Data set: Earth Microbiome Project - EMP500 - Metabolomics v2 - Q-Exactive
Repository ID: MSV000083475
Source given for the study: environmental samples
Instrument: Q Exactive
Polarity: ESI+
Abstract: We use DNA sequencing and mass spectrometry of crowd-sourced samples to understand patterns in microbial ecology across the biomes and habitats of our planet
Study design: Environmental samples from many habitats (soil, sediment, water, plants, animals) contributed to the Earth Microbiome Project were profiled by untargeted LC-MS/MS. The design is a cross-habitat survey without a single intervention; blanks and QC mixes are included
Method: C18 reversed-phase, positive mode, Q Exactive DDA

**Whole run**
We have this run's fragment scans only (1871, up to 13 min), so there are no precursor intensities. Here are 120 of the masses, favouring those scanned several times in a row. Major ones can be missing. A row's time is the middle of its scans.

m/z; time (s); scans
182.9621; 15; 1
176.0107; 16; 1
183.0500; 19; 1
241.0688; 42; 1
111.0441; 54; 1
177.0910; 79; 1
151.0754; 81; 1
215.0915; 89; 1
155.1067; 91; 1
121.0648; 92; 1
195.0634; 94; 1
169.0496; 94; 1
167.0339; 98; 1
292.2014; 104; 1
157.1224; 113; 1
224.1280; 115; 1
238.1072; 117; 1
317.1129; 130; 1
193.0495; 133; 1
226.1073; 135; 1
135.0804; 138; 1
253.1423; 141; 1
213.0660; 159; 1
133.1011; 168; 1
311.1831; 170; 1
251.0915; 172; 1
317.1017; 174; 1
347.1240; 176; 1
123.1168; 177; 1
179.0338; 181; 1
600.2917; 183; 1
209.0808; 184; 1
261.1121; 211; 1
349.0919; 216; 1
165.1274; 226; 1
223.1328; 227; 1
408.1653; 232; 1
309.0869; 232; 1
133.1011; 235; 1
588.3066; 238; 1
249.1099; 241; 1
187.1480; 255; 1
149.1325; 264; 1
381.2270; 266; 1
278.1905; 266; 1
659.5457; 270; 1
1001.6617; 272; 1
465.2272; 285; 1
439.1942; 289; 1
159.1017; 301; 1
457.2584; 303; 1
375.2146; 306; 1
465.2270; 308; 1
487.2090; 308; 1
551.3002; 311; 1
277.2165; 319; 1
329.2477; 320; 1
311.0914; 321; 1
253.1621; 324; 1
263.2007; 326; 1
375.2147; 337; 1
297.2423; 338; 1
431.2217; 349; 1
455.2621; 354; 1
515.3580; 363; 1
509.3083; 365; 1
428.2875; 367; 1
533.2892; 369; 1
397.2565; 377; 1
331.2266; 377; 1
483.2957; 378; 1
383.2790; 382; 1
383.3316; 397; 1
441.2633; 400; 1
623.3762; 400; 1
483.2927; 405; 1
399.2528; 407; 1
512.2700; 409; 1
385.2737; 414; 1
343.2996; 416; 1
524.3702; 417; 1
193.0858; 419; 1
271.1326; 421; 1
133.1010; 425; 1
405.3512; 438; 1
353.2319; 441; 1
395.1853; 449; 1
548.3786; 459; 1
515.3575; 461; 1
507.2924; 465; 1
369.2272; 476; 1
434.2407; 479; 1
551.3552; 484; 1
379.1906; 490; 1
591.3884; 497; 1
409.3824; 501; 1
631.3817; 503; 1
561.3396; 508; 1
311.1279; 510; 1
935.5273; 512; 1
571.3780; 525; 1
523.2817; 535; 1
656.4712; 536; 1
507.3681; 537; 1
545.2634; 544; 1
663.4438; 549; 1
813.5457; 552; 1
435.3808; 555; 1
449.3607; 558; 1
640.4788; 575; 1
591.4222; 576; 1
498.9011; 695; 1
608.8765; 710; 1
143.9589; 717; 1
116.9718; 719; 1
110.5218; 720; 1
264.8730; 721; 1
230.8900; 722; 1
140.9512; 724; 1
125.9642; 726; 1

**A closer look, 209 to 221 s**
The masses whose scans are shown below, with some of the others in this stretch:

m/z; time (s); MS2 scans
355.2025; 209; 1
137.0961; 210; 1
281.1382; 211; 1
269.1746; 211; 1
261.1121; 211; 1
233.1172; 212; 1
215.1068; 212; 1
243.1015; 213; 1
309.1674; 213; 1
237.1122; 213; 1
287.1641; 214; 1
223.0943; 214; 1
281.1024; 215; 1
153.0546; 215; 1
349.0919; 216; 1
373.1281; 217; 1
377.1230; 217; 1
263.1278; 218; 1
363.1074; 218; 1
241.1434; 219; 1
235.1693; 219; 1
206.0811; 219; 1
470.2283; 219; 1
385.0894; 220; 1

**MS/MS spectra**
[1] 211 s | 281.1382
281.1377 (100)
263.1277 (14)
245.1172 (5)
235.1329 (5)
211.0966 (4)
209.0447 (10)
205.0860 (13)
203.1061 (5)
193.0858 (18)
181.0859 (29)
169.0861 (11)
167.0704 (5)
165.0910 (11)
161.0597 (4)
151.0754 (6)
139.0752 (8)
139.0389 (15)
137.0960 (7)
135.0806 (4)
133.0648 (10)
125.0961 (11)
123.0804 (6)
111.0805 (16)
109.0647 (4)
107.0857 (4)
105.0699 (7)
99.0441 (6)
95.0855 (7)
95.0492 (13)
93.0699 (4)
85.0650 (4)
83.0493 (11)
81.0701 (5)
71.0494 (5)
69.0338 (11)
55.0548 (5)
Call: The ion is C15H21O5+.
Fragment ions:
- 55.0548 C4H7+
- 69.0338 C4H5O+
- 71.0494 C4H7O+
- 81.0701 C6H9+
- 83.0493 C5H7O+
- 85.0650 C5H9O+
- 93.0699 C7H9+
- 95.0492 C6H7O+
- 95.0855 C7H11+
- 99.0441 C5H7O2+
- 105.0699 C8H9+
- 107.0857 C8H11+
- 109.0647 C7H9O+
- 111.0805 C7H11O+
- 123.0804 C8H11O+
- 125.0961 C8H13O+
- 133.0648 C9H9O+
- 135.0806 C9H11O+
- 137.0960 C9H13O+
- 139.0389 C7H7O3+
- 139.0752 C8H11O2+
- 151.0754 C9H11O2+
- 161.0597 C10H9O2+
- 165.0910 C10H13O2+
- 167.0704 C9H11O3+
- 169.0861 C9H13O3+
- 181.0859 C10H13O3+
- 193.0858 C11H13O3+ (loss of C4H8O2)
- 203.1061 C13H15O2+ (loss of C2H6O3)
- 205.0860 C12H13O3+ (loss of C3H8O2)
- 209.0447 C10H9O5+ (loss of C5H12)
- 211.0966 C11H15O4+ (loss of C4H6O)
- 235.1329 C14H19O3+ (loss of CH2O2)
- 245.1172 C15H17O3+ (loss of 2 H2O)
- 263.1277 C15H19O4+ (loss of H2O)
- 281.1377 C15H21O5+ precursor

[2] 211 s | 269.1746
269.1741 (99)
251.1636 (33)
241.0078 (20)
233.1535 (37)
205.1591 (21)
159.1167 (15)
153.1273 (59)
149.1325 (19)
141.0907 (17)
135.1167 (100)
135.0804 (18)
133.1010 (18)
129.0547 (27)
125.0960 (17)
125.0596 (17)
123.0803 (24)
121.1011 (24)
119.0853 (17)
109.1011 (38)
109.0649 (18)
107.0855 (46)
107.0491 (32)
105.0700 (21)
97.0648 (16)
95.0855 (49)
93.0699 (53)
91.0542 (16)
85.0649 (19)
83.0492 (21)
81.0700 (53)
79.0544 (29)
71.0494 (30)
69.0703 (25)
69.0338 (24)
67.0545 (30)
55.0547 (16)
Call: The ion is C15H25O4+.
Fragment ions:
- 55.0547 C4H7+
- 67.0545 C5H7+
- 69.0338 C4H5O+
- 69.0703 C5H9+
- 71.0494 C4H7O+
- 79.0544 C6H7+
- 81.0700 C6H9+
- 83.0492 C5H7O+
- 85.0649 C5H9O+
- 91.0542 C7H7+
- 93.0699 C7H9+
- 95.0855 C7H11+
- 97.0648 C6H9O+
- 105.0700 C8H9+
- 107.0491 C7H7O+
- 107.0855 C8H11+
- 109.0649 C7H9O+
- 109.1011 C8H13+
- 119.0853 C9H11+
- 123.0803 C8H11O+
- 125.0596 C7H9O2+
- 125.0960 C8H13O+
- 129.0547 C6H9O3+
- 133.1010 C10H13+
- 135.0804 C9H11O+
- 135.1167 C10H15+
- 141.0907 C8H13O2+
- 149.1325 C11H17+
- 153.1273 C10H17O+
- 159.1167 C12H15+
- 205.1591 C14H21O+ (loss of CH2O2 + H2O)
- 233.1535 C15H21O2+ (loss of 2 H2O)
- 251.1636 C15H23O3+ (loss of H2O)
- 269.1741 C15H25O4+ precursor

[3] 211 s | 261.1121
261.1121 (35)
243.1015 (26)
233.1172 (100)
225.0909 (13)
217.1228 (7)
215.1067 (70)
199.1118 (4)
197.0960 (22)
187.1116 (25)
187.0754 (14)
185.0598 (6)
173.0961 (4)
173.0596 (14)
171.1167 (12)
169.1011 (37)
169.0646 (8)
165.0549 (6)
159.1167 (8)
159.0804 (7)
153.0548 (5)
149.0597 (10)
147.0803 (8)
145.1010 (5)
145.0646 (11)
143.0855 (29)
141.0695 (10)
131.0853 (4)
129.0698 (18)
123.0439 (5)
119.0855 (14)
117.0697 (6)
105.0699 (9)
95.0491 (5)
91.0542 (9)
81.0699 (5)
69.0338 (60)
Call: The ion is C15H17O4+.
Fragment ions:
- 69.0338 C4H5O+
- 81.0699 C6H9+
- 91.0542 C7H7+
- 95.0491 C6H7O+
- 105.0699 C8H9+
- 117.0697 C9H9+
- 119.0855 C9H11+
- 123.0439 C7H7O2+
- 129.0698 C10H9+
- 131.0853 C10H11+
- 141.0695 C11H9+
- 143.0855 C11H11+
- 145.0646 C10H9O+
- 145.1010 C11H13+
- 147.0803 C10H11O+
- 149.0597 C9H9O2+
- 153.0548 C8H9O3+
- 159.0804 C11H11O+
- 159.1167 C12H15+
- 165.0549 C9H9O3+ (loss of C6H8O)
- 169.0646 C12H9O+ (loss of C3H8O3)
- 169.1011 C13H13+ (loss of C2H4O4)
- 171.1167 C13H15+ (loss of C2H2O4)
- 173.0596 C11H9O2+ (loss of C4H8O2)
- 185.0598 C12H9O2+ (loss of C3H8O2)
- 187.0754 C12H11O2+ (loss of C3H6O2)
- 187.1116 C13H15O+ (loss of C2H2O3)
- 197.0960 C14H13O+ (loss of CH2O2 + H2O)
- 199.1118 C14H15O+ (loss of CH2O3)
- 215.1067 C14H15O2+ (loss of CH2O2)
- 217.1228 C14H17O2+ (loss of CO2)
- 225.0909 C15H13O2+ (loss of 2 H2O)
- 233.1172 C14H17O3+ (loss of CO)
- 243.1015 C15H15O3+ (loss of H2O)
- 261.1121 C15H17O4+ precursor

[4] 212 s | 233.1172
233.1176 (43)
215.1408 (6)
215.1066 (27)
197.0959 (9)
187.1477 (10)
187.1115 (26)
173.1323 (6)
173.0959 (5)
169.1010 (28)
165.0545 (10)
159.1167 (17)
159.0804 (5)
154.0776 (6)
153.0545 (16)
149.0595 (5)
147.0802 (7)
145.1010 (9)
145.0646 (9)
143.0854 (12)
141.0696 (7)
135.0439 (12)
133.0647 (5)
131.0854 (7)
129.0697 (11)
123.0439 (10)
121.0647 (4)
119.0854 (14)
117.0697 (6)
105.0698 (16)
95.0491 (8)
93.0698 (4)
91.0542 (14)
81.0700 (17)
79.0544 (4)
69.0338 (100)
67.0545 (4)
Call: The ion is C14H17O3+.
Fragment ions:
- 67.0545 C5H7+
- 69.0338 C4H5O+
- 79.0544 C6H7+
- 81.0700 C6H9+
- 91.0542 C7H7+
- 93.0698 C7H9+
- 95.0491 C6H7O+
- 105.0698 C8H9+
- 117.0697 C9H9+
- 119.0854 C9H11+
- 121.0647 C8H9O+
- 123.0439 C7H7O2+
- 129.0697 C10H9+
- 131.0854 C10H11+
- 133.0647 C9H9O+
- 135.0439 C8H7O2+ (loss of C6H10O)
- 141.0696 C11H9+ (loss of C3H8O3)
- 143.0854 C11H11+ (loss of C3H6O3)
- 145.0646 C10H9O+ (loss of C4H8O2)
- 145.1010 C11H13+ (loss of C3H4O3)
- 147.0802 C10H11O+ (loss of C4H6O2)
- 149.0595 C9H9O2+ (loss of C5H8O)
- 153.0545 C8H9O3+ (loss of C6H8)
- 159.0804 C11H11O+ (loss of C3H6O2)
- 159.1167 C12H15+ (loss of C2H2O3)
- 165.0545 C9H9O3+ (loss of C5H8)
- 169.1010 C13H13+ (loss of CH2O2 + H2O)
- 173.0959 C12H13O+ (loss of C2H4O2)
- 187.1115 C13H15O+ (loss of CH2O2)
- 197.0959 C14H13O+ (loss of 2 H2O)
- 215.1066 C14H15O2+ (loss of H2O)
- 233.1176 C14H17O3+ precursor

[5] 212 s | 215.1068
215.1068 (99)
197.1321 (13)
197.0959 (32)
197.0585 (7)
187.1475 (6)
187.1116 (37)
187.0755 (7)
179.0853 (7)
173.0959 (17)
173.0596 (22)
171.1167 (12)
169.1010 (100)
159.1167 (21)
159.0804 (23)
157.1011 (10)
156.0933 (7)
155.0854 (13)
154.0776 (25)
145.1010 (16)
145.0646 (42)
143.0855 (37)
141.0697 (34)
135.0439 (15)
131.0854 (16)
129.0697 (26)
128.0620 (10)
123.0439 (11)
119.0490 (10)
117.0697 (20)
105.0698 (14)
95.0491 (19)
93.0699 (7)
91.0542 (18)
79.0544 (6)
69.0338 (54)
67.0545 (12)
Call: The ion is C14H15O2+.
Fragment ions:
- 67.0545 C5H7+
- 69.0338 C4H5O+
- 79.0544 C6H7+
- 91.0542 C7H7+
- 93.0699 C7H9+
- 95.0491 C6H7O+
- 105.0698 C8H9+
- 117.0697 C9H9+ (loss of C5H6O2)
- 119.0490 C8H7O+ (loss of C6H8O)
- 123.0439 C7H7O2+ (loss of C7H8)
- 129.0697 C10H9+ (loss of C4H6O2)
- 131.0854 C10H11+ (loss of C4H4O2)
- 135.0439 C8H7O2+ (loss of C6H8)
- 141.0697 C11H9+ (loss of C3H6O2)
- 143.0855 C11H11+ (loss of C3H4O2)
- 145.0646 C10H9O+ (loss of C4H6O)
- 145.1010 C11H13+ (loss of C3H2O2)
- 154.0776 C12H10+•
- 155.0854 C12H11+ (loss of C2H4O2)
- 157.1011 C12H13+ (loss of C2H2O2)
- 159.0804 C11H11O+ (loss of C3H4O)
- 159.1167 C12H15+ (loss of C2O2)
- 169.1010 C13H13+ (loss of CH2O2)
- 171.1167 C13H15+ (loss of CO2)
- 173.0596 C11H9O2+ (loss of C3H6)
- 173.0959 C12H13O+ (loss of C2H2O)
- 179.0853 C14H11+ (loss of 2 H2O)
- 187.0755 C12H11O2+ (loss of C2H4)
- 187.1116 C13H15O+ (loss of CO)
- 197.0959 C14H13O+ (loss of H2O)
- 215.1068 C14H15O2+ precursor

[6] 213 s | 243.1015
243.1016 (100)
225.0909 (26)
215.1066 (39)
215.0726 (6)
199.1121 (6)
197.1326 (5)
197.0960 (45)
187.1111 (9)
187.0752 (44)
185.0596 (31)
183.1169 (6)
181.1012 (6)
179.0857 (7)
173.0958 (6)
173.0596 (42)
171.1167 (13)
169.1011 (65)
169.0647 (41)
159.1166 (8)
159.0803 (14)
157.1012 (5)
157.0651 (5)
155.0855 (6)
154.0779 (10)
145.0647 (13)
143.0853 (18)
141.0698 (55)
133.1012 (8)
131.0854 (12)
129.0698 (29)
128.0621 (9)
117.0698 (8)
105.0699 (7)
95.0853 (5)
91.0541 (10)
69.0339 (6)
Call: The ion is C15H15O3+.
Fragment ions:
- 69.0339 C4H5O+
- 91.0541 C7H7+
- 95.0853 C7H11+
- 105.0699 C8H9+
- 117.0698 C9H9+
- 128.0621 C10H8+•
- 129.0698 C10H9+
- 131.0854 C10H11+
- 141.0698 C11H9+
- 143.0853 C11H11+
- 145.0647 C10H9O+ (loss of C5H6O2)
- 154.0779 C12H10+•
- 155.0855 C12H11+ (loss of C3H4O3)
- 157.0651 C11H9O+ (loss of C4H6O2)
- 157.1012 C12H13+ (loss of C3H2O3)
- 159.0803 C11H11O+ (loss of C4H4O2)
- 159.1166 C12H15+ (loss of C3O3)
- 169.0647 C12H9O+ (loss of C3H6O2)
- 169.1011 C13H13+ (loss of C2H2O3)
- 171.1167 C13H15+ (loss of C2O3)
- 173.0596 C11H9O2+ (loss of C4H6O)
- 173.0958 C12H13O+ (loss of C3H2O2)
- 179.0857 C14H11+ (loss of CH2O2 + H2O)
- 181.1012 C14H13+ (loss of CH2O3)
- 185.0596 C12H9O2+ (loss of C3H6O)
- 187.0752 C12H11O2+ (loss of C3H4O)
- 187.1111 C13H15O+ (loss of C2O2)
- 197.0960 C14H13O+ (loss of CH2O2)
- 199.1121 C14H15O+ (loss of CO2)
- 215.1066 C14H15O2+ (loss of CO)
- 225.0909 C15H13O2+ (loss of H2O)
- 243.1016 C15H15O3+ precursor

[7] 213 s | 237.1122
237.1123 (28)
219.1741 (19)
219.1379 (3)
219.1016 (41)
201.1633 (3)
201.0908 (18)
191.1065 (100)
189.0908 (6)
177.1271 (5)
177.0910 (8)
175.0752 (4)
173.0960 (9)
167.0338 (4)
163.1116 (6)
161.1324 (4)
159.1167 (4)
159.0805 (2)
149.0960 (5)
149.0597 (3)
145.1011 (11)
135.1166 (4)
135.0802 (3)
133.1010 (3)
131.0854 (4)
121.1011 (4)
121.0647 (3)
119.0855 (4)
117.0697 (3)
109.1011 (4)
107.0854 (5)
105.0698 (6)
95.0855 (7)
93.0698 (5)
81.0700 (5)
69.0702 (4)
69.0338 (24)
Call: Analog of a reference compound (CC(C(=O)O)=C1CCC2(C)CCC(=O)C(C)C2C1=O); mass difference -28.0313, -C2H4. So [M+H]+ of C13H16O4. Treat the relationship as a lead only.
Fragment ions:
- 69.0338 C4H5O+
- 69.0702 C5H9+
- 81.0700 C6H9+
- 93.0698 C7H9+
- 95.0855 C7H11+
- 105.0698 C8H9+
- 107.0854 C8H11+
- 117.0697 C9H9+
- 119.0855 C9H11+
- 121.0647 C8H9O+
- 131.0854 C10H11+
- 133.1010 C10H13+
- 135.0802 C9H11O+
- 135.1166 C10H15+
- 145.1011 C11H13+ (loss of C2H4O4)
- 149.0597 C9H9O2+ (loss of C4H8O2)
- 149.0960 C10H13O+ (loss of C3H4O3)
- 159.0805 C11H11O+ (loss of C2H6O3)
- 159.1167 C12H15+ (loss of CH2O4)
- 163.1116 C11H15O+ (loss of C2H2O3)
- 173.0960 C12H13O+ (loss of CH2O2 + H2O)
- 177.0910 C11H13O2+ (loss of C2H4O2)
- 191.1065 C12H15O2+ (loss of CH2O2)
- 201.0908 C13H13O2+ (loss of 2 H2O)
- 219.1016 C13H15O3+ (loss of H2O)
- 237.1123 C13H17O4+ precursor

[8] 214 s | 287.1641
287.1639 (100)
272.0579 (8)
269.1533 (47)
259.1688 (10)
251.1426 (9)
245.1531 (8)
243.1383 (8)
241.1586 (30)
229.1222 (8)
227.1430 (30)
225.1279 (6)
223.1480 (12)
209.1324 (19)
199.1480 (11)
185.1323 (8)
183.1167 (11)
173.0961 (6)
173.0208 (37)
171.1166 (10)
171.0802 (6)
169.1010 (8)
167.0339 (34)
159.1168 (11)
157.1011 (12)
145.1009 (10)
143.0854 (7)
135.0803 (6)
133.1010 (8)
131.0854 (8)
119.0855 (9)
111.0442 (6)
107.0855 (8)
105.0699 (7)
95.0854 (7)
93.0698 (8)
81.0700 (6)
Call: The ion is C18H23O3+.
Fragment ions:
- 81.0700 C6H9+
- 93.0698 C7H9+
- 95.0854 C7H11+
- 105.0699 C8H9+
- 107.0855 C8H11+
- 111.0442 C6H7O2+
- 119.0855 C9H11+
- 131.0854 C10H11+
- 133.1010 C10H13+
- 135.0803 C9H11O+
- 143.0854 C11H11+
- 145.1009 C11H13+
- 157.1011 C12H13+
- 159.1168 C12H15+
- 169.1010 C13H13+
- 171.0802 C12H11O+
- 171.1166 C13H15+
- 173.0961 C12H13O+
- 183.1167 C14H15+
- 185.1323 C14H17+
- 199.1480 C15H19+ (loss of C3H4O3)
- 209.1324 C16H17+ (loss of C2H6O3)
- 223.1480 C17H19+ (loss of CH2O2 + H2O)
- 225.1279 C16H17O+ (loss of C2H6O2)
- 227.1430 C16H19O+ (loss of C2H4O2)
- 229.1222 C15H17O2+ (loss of C3H6O)
- 241.1586 C17H21O+ (loss of CH2O2)
- 243.1383 C16H19O2+ (loss of C2H4O)
- 245.1531 C16H21O2+ (loss of C2H2O)
- 251.1426 C18H19O+ (loss of 2 H2O)
- 259.1688 C17H23O2+ (loss of CO)
- 269.1533 C18H21O2+ (loss of H2O)
- 287.1639 C18H23O3+ precursor

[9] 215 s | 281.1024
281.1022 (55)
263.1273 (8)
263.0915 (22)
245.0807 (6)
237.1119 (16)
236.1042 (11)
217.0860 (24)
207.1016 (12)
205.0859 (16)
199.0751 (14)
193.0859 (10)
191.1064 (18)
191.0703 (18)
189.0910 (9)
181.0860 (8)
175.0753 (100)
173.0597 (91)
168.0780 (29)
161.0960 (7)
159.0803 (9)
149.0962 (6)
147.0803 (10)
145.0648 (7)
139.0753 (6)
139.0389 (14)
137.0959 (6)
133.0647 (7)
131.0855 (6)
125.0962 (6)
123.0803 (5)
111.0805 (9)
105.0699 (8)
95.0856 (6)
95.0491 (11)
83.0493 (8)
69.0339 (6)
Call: C14H17O6+ fits the precursor's mass; [M+H]+ of C14H16O6. Structure not assigned.
Fragment ions:
- 69.0339 C4H5O+
- 83.0493 C5H7O+
- 95.0491 C6H7O+
- 95.0856 C7H11+
- 105.0699 C8H9+
- 111.0805 C7H11O+
- 123.0803 C8H11O+
- 125.0962 C8H13O+
- 131.0855 C10H11+
- 133.0647 C9H9O+
- 137.0959 C9H13O+
- 139.0389 C7H7O3+
- 139.0753 C8H11O2+
- 145.0648 C10H9O+
- 147.0803 C10H11O+
- 149.0962 C10H13O+
- 159.0803 C11H11O+
- 161.0960 C11H13O+
- 168.0780 C9H12O3+•
- 173.0597 C11H9O2+
- 175.0753 C11H11O2+
- 181.0860 C10H13O3+
- 189.0910 C12H13O2+ (loss of C2H4O4)
- 191.0703 C11H11O3+ (loss of C3H6O3)
- 191.1064 C12H15O2+ (loss of C2H2O4)
- 193.0859 C11H13O3+ (loss of C3H4O3)
- 199.0751 C13H11O2+
- 205.0859 C12H13O3+ (loss of C2H4O3)
- 207.1016 C12H15O3+ (loss of C2H2O3)
- 217.0860 C13H13O3+ (loss of CH2O2 + H2O)
- 236.1042 C13H16O4+•
- 237.1119 C13H17O4+ (loss of CO2)
- 245.0807 C14H13O4+ (loss of 2 H2O)
- 263.0915 C14H15O5+ (loss of H2O)
- 281.1022 C14H17O6+ precursor

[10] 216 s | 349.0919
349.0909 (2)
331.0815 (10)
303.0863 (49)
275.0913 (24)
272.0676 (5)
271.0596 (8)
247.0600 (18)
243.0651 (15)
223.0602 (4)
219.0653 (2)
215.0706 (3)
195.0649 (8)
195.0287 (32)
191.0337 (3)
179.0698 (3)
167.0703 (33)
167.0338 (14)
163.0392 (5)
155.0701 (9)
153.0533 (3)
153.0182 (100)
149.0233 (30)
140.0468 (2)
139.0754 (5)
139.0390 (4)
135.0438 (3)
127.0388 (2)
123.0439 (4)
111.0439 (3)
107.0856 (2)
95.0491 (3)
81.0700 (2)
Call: [M+H]+ of C17H16O8; a weak lead is Dihydrosyringetin, COc1cc(C2Oc3cc(O)cc(O)c3C(=O)C2O)cc(OC)c1O or something close to it. Likely class: Flavonoids.
Fragment ions:
- 123.0439 C7H7O2+
- 139.0754 C8H11O2+
- 149.0233 C8H5O3+
- 153.0182 C7H5O4+
- 155.0701 C8H11O3+
- 163.0392 C9H7O3+
- 167.0338 C8H7O4+
- 167.0703 C9H11O3+
- 195.0287 C9H7O5+
- 195.0649 C10H11O4+
- 243.0651 C14H11O4+
- 247.0600 C13H11O5+
- 271.0596 C15H11O5+ (loss of C2H6O3)
- 275.0913 C15H15O5+ (loss of C2H2O3)
- 303.0863 C16H15O6+ (loss of CH2O2)
- 331.0815 C17H15O7+ (loss of H2O)
- 349.0909 C17H17O8+ precursor
Ranked candidates for C17H16O8 [M+H]+:
- Dihydrosyringetin, COc1cc(C2Oc3cc(O)cc(O)c3C(=O)C2O)cc(OC)c1O 0.11
- none of these 0.89

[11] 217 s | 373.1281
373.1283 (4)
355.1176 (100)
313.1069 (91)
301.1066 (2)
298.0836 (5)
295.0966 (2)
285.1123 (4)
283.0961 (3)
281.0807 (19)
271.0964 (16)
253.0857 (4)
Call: The ion is C20H21O7+.
Fragment ions:
- 253.0857 C16H13O3+
- 271.0964 C16H15O4+
- 281.0807 C17H13O4+ (loss of C3H8O3)
- 313.1069 C18H17O5+ (loss of C2H4O2)
- 355.1176 C20H19O6+ (loss of H2O)
- 373.1283 C20H21O7+ precursor

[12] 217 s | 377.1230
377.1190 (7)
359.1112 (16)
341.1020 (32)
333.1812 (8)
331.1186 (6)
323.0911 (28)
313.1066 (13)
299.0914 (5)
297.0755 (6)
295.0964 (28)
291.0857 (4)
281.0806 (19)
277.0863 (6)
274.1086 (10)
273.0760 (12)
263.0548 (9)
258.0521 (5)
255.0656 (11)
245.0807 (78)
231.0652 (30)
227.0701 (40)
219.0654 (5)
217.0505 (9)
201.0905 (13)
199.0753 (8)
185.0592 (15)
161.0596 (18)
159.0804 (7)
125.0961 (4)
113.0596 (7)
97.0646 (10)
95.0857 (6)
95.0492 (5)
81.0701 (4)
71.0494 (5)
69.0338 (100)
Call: C19H21O8+; most likely C19H20O8 as [M+H]+. No structure assigned.
Fragment ions:
- 69.0338 C4H5O+
- 71.0494 C4H7O+
- 81.0701 C6H9+
- 95.0492 C6H7O+
- 95.0857 C7H11+
- 97.0646 C6H9O+
- 113.0596 C6H9O2+
- 125.0961 C8H13O+
- 159.0804 C11H11O+
- 161.0596 C10H9O2+
- 185.0592 C12H9O2+
- 199.0753 C13H11O2+
- 201.0905 C13H13O2+
- 217.0505 C12H9O4+
- 219.0654 C12H11O4+
- 227.0701 C14H11O3+
- 231.0652 C13H11O4+
- 245.0807 C14H13O4+
- 255.0656 C15H11O4+
- 263.0548 C13H11O6+
- 273.0760 C15H13O5+
- 277.0863 C18H13O3+
- 281.0806 C17H13O4+
- 291.0857 C15H15O6+ (loss of C4H6O2)
- 295.0964 C18H15O4+
- 297.0755 C17H13O5+
- 299.0914 C17H15O5+ (loss of C2H6O3)
- 313.1066 C18H17O5+ (loss of CH2O2 + H2O)
- 323.0911 C19H15O5+ (loss of 3 H2O)
- 331.1186 C18H19O6+ (loss of CH2O2)
- 341.1020 C19H17O6+ (loss of 2 H2O)
- 377.1190 C19H21O8+ precursor

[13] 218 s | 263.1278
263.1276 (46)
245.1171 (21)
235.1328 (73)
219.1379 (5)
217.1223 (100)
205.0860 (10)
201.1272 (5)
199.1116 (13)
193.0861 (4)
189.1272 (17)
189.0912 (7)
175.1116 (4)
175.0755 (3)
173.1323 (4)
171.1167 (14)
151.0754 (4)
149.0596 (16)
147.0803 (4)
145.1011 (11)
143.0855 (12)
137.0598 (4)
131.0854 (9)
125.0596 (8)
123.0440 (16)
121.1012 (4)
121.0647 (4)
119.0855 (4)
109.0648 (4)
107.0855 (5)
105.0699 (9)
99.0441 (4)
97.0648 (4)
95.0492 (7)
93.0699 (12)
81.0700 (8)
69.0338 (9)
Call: The ion is C15H19O4+.
Fragment ions:
- 69.0338 C4H5O+
- 81.0700 C6H9+
- 93.0699 C7H9+
- 95.0492 C6H7O+
- 99.0441 C5H7O2+
- 105.0699 C8H9+
- 107.0855 C8H11+
- 123.0440 C7H7O2+
- 125.0596 C7H9O2+
- 131.0854 C10H11+
- 137.0598 C8H9O2+
- 143.0855 C11H11+
- 145.1011 C11H13+
- 149.0596 C9H9O2+
- 171.1167 C13H15+ (loss of C2H4O4)
- 189.0912 C12H13O2+ (loss of C3H6O2)
- 189.1272 C13H17O+ (loss of C2H2O3)
- 199.1116 C14H15O+ (loss of CH2O2 + H2O)
- 201.1272 C14H17O+ (loss of CH2O3)
- 205.0860 C12H13O3+ (loss of C3H6O)
- 217.1223 C14H17O2+ (loss of CH2O2)
- 219.1379 C14H19O2+ (loss of CO2)
- 235.1328 C14H19O3+ (loss of CO)
- 245.1171 C15H17O3+ (loss of H2O)
- 263.1276 C15H19O4+ precursor

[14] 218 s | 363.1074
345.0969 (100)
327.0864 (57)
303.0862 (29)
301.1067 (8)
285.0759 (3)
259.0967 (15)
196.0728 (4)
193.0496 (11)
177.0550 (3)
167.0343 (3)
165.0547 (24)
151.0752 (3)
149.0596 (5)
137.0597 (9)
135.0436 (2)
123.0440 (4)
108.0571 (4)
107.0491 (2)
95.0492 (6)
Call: C18H19O8+; most likely C18H18O8 as [M+H]+. No structure assigned.
Fragment ions:
- 95.0492 C6H7O+
- 137.0597 C8H9O2+
- 149.0596 C9H9O2+
- 165.0547 C9H9O3+
- 193.0496 C10H9O4+
- 259.0967 C15H15O4+
- 301.1067 C17H17O5+ (loss of CH2O3)
- 303.0862 C16H15O6+ (loss of C2H4O2)
- 327.0864 C18H15O6+ (loss of 2 H2O)
- 345.0969 C18H17O7+ (loss of H2O)

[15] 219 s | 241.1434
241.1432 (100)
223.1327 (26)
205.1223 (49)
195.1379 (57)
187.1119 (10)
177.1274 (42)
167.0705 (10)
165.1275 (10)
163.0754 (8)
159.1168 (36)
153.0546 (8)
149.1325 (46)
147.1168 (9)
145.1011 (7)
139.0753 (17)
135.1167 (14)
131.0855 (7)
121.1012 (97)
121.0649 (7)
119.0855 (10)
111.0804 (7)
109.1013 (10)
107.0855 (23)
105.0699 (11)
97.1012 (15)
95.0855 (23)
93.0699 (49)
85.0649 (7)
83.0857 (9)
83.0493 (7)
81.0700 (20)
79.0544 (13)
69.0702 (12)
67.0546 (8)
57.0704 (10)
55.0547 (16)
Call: C13H21O4+; most likely C13H20O4 as [M+H]+. No structure assigned.
Fragment ions:
- 55.0547 C4H7+
- 57.0704 C4H9+
- 67.0546 C5H7+
- 69.0702 C5H9+
- 79.0544 C6H7+
- 81.0700 C6H9+
- 83.0493 C5H7O+
- 83.0857 C6H11+
- 85.0649 C5H9O+
- 93.0699 C7H9+
- 95.0855 C7H11+
- 97.1012 C7H13+
- 105.0699 C8H9+
- 107.0855 C8H11+
- 109.1013 C8H13+
- 111.0804 C7H11O+
- 119.0855 C9H11+
- 121.0649 C8H9O+
- 131.0855 C10H11+
- 135.1167 C10H15+
- 139.0753 C8H11O2+
- 145.1011 C11H13+
- 147.1168 C11H15+ (loss of C2H6O4)
- 149.1325 C11H17+ (loss of C2H4O4)
- 153.0546 C8H9O3+ (loss of C5H12O)
- 159.1168 C12H15+
- 163.0754 C10H11O2+
- 165.1275 C11H17O+ (loss of C2H4O3)
- 167.0705 C9H11O3+ (loss of C4H10O)
- 177.1274 C12H17O+ (loss of CH2O2 + H2O)
- 187.1119 C13H15O+ (loss of 3 H2O)
- 195.1379 C12H19O2+ (loss of CH2O2)
- 205.1223 C13H17O2+ (loss of 2 H2O)
- 223.1327 C13H19O3+ (loss of H2O)
- 241.1432 C13H21O4+ precursor

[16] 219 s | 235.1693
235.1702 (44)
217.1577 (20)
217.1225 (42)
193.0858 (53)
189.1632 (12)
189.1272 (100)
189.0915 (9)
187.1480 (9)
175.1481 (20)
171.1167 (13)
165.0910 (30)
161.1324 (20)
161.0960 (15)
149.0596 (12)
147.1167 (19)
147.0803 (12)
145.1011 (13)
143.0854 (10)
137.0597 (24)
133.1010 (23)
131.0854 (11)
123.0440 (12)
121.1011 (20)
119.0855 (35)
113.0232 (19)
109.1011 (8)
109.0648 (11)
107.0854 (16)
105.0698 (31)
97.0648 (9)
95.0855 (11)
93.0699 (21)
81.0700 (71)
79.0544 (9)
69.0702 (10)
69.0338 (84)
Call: The ion is C15H23O2+.
Fragment ions:
- 69.0338 C4H5O+
- 69.0702 C5H9+
- 79.0544 C6H7+
- 81.0700 C6H9+
- 93.0699 C7H9+
- 95.0855 C7H11+
- 97.0648 C6H9O+
- 105.0698 C8H9+
- 107.0854 C8H11+
- 109.0648 C7H9O+
- 109.1011 C8H13+
- 119.0855 C9H11+
- 123.0440 C7H7O2+
- 131.0854 C10H11+
- 133.1010 C10H13+
- 137.0597 C8H9O2+ (loss of C7H14)
- 145.1011 C11H13+ (loss of C4H10O2)
- 147.0803 C10H11O+ (loss of C5H12O)
- 147.1167 C11H15+ (loss of C4H8O2)
- 149.0596 C9H9O2+ (loss of C6H14)
- 161.0960 C11H13O+ (loss of C4H10O)
- 161.1324 C12H17+ (loss of C3H6O2)
- 165.0910 C10H13O2+ (loss of C5H10)
- 171.1167 C13H15+
- 175.1481 C13H19+ (loss of C2H4O2)
- 187.1480 C14H19+ (loss of CH4O2)
- 189.1272 C13H17O+ (loss of C2H6O)
- 189.1632 C14H21+ (loss of CH2O2)
- 217.1577 C15H21O+ (loss of H2O)
- 235.1702 C15H23O2+ precursor

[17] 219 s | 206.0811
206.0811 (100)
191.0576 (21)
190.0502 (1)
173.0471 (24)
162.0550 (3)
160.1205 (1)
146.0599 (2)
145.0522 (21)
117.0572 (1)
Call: C11H12NO3+; most likely C11H11NO3 as [M+H]+. No structure assigned.
Fragment ions:
- 145.0522 C9H7NO+•
- 146.0599 C9H8NO+ (loss of C2H4O2)
- 162.0550 C9H8NO2+ (loss of C2H4O)
- 173.0471 C10H7NO2+•
- 191.0576 C10H9NO3+•
- 206.0811 C11H12NO3+ precursor
Ranked candidates for C11H11NO3 [M+H]+:
- Swietenidin B, COc1c(OC)c2ccccc2[nH]c1=O 0.07
- 7,8-dimethoxy-2H-isoquinolin-1-one, COc1ccc2cc[nH]c(=O)c2c1OC 0.03
- none of these 0.90

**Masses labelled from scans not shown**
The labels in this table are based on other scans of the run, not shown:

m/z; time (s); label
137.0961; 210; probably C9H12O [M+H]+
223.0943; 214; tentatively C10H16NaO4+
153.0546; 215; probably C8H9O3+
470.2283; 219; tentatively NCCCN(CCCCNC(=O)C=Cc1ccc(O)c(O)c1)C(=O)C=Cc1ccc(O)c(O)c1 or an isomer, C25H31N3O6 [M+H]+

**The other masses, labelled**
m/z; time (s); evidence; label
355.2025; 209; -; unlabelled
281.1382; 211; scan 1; C15H21O5+
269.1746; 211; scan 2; C15H25O4+
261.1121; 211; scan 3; C15H17O4+
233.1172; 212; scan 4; C14H17O3+
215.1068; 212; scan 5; C14H15O2+
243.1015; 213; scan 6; C15H15O3+
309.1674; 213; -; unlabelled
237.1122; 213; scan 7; probably C13H16O4 [M+H]+
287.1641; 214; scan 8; C18H23O3+
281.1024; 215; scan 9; probably C14H16O6 [M+H]+
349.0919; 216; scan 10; tentatively Dihydrosyringetin or an isomer, C17H16O8 [M+H]+
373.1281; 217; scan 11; C20H21O7+
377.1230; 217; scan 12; probably C19H20O8 [M+H]+
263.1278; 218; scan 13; C15H19O4+
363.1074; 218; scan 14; probably C18H18O8 [M+H]+
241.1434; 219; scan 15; probably C13H20O4 [M+H]+
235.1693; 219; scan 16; C15H23O2+
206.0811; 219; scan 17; probably C11H11NO3 [M+H]+
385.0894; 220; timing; probably [M+Na]+ of the molecule that gives 363.1074 (C18H18O8)

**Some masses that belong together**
- At 218 s, 2 masses probably come from one molecule, C18H18O8: 363.1074 [M+H]+ and 385.0894 [M+Na]+.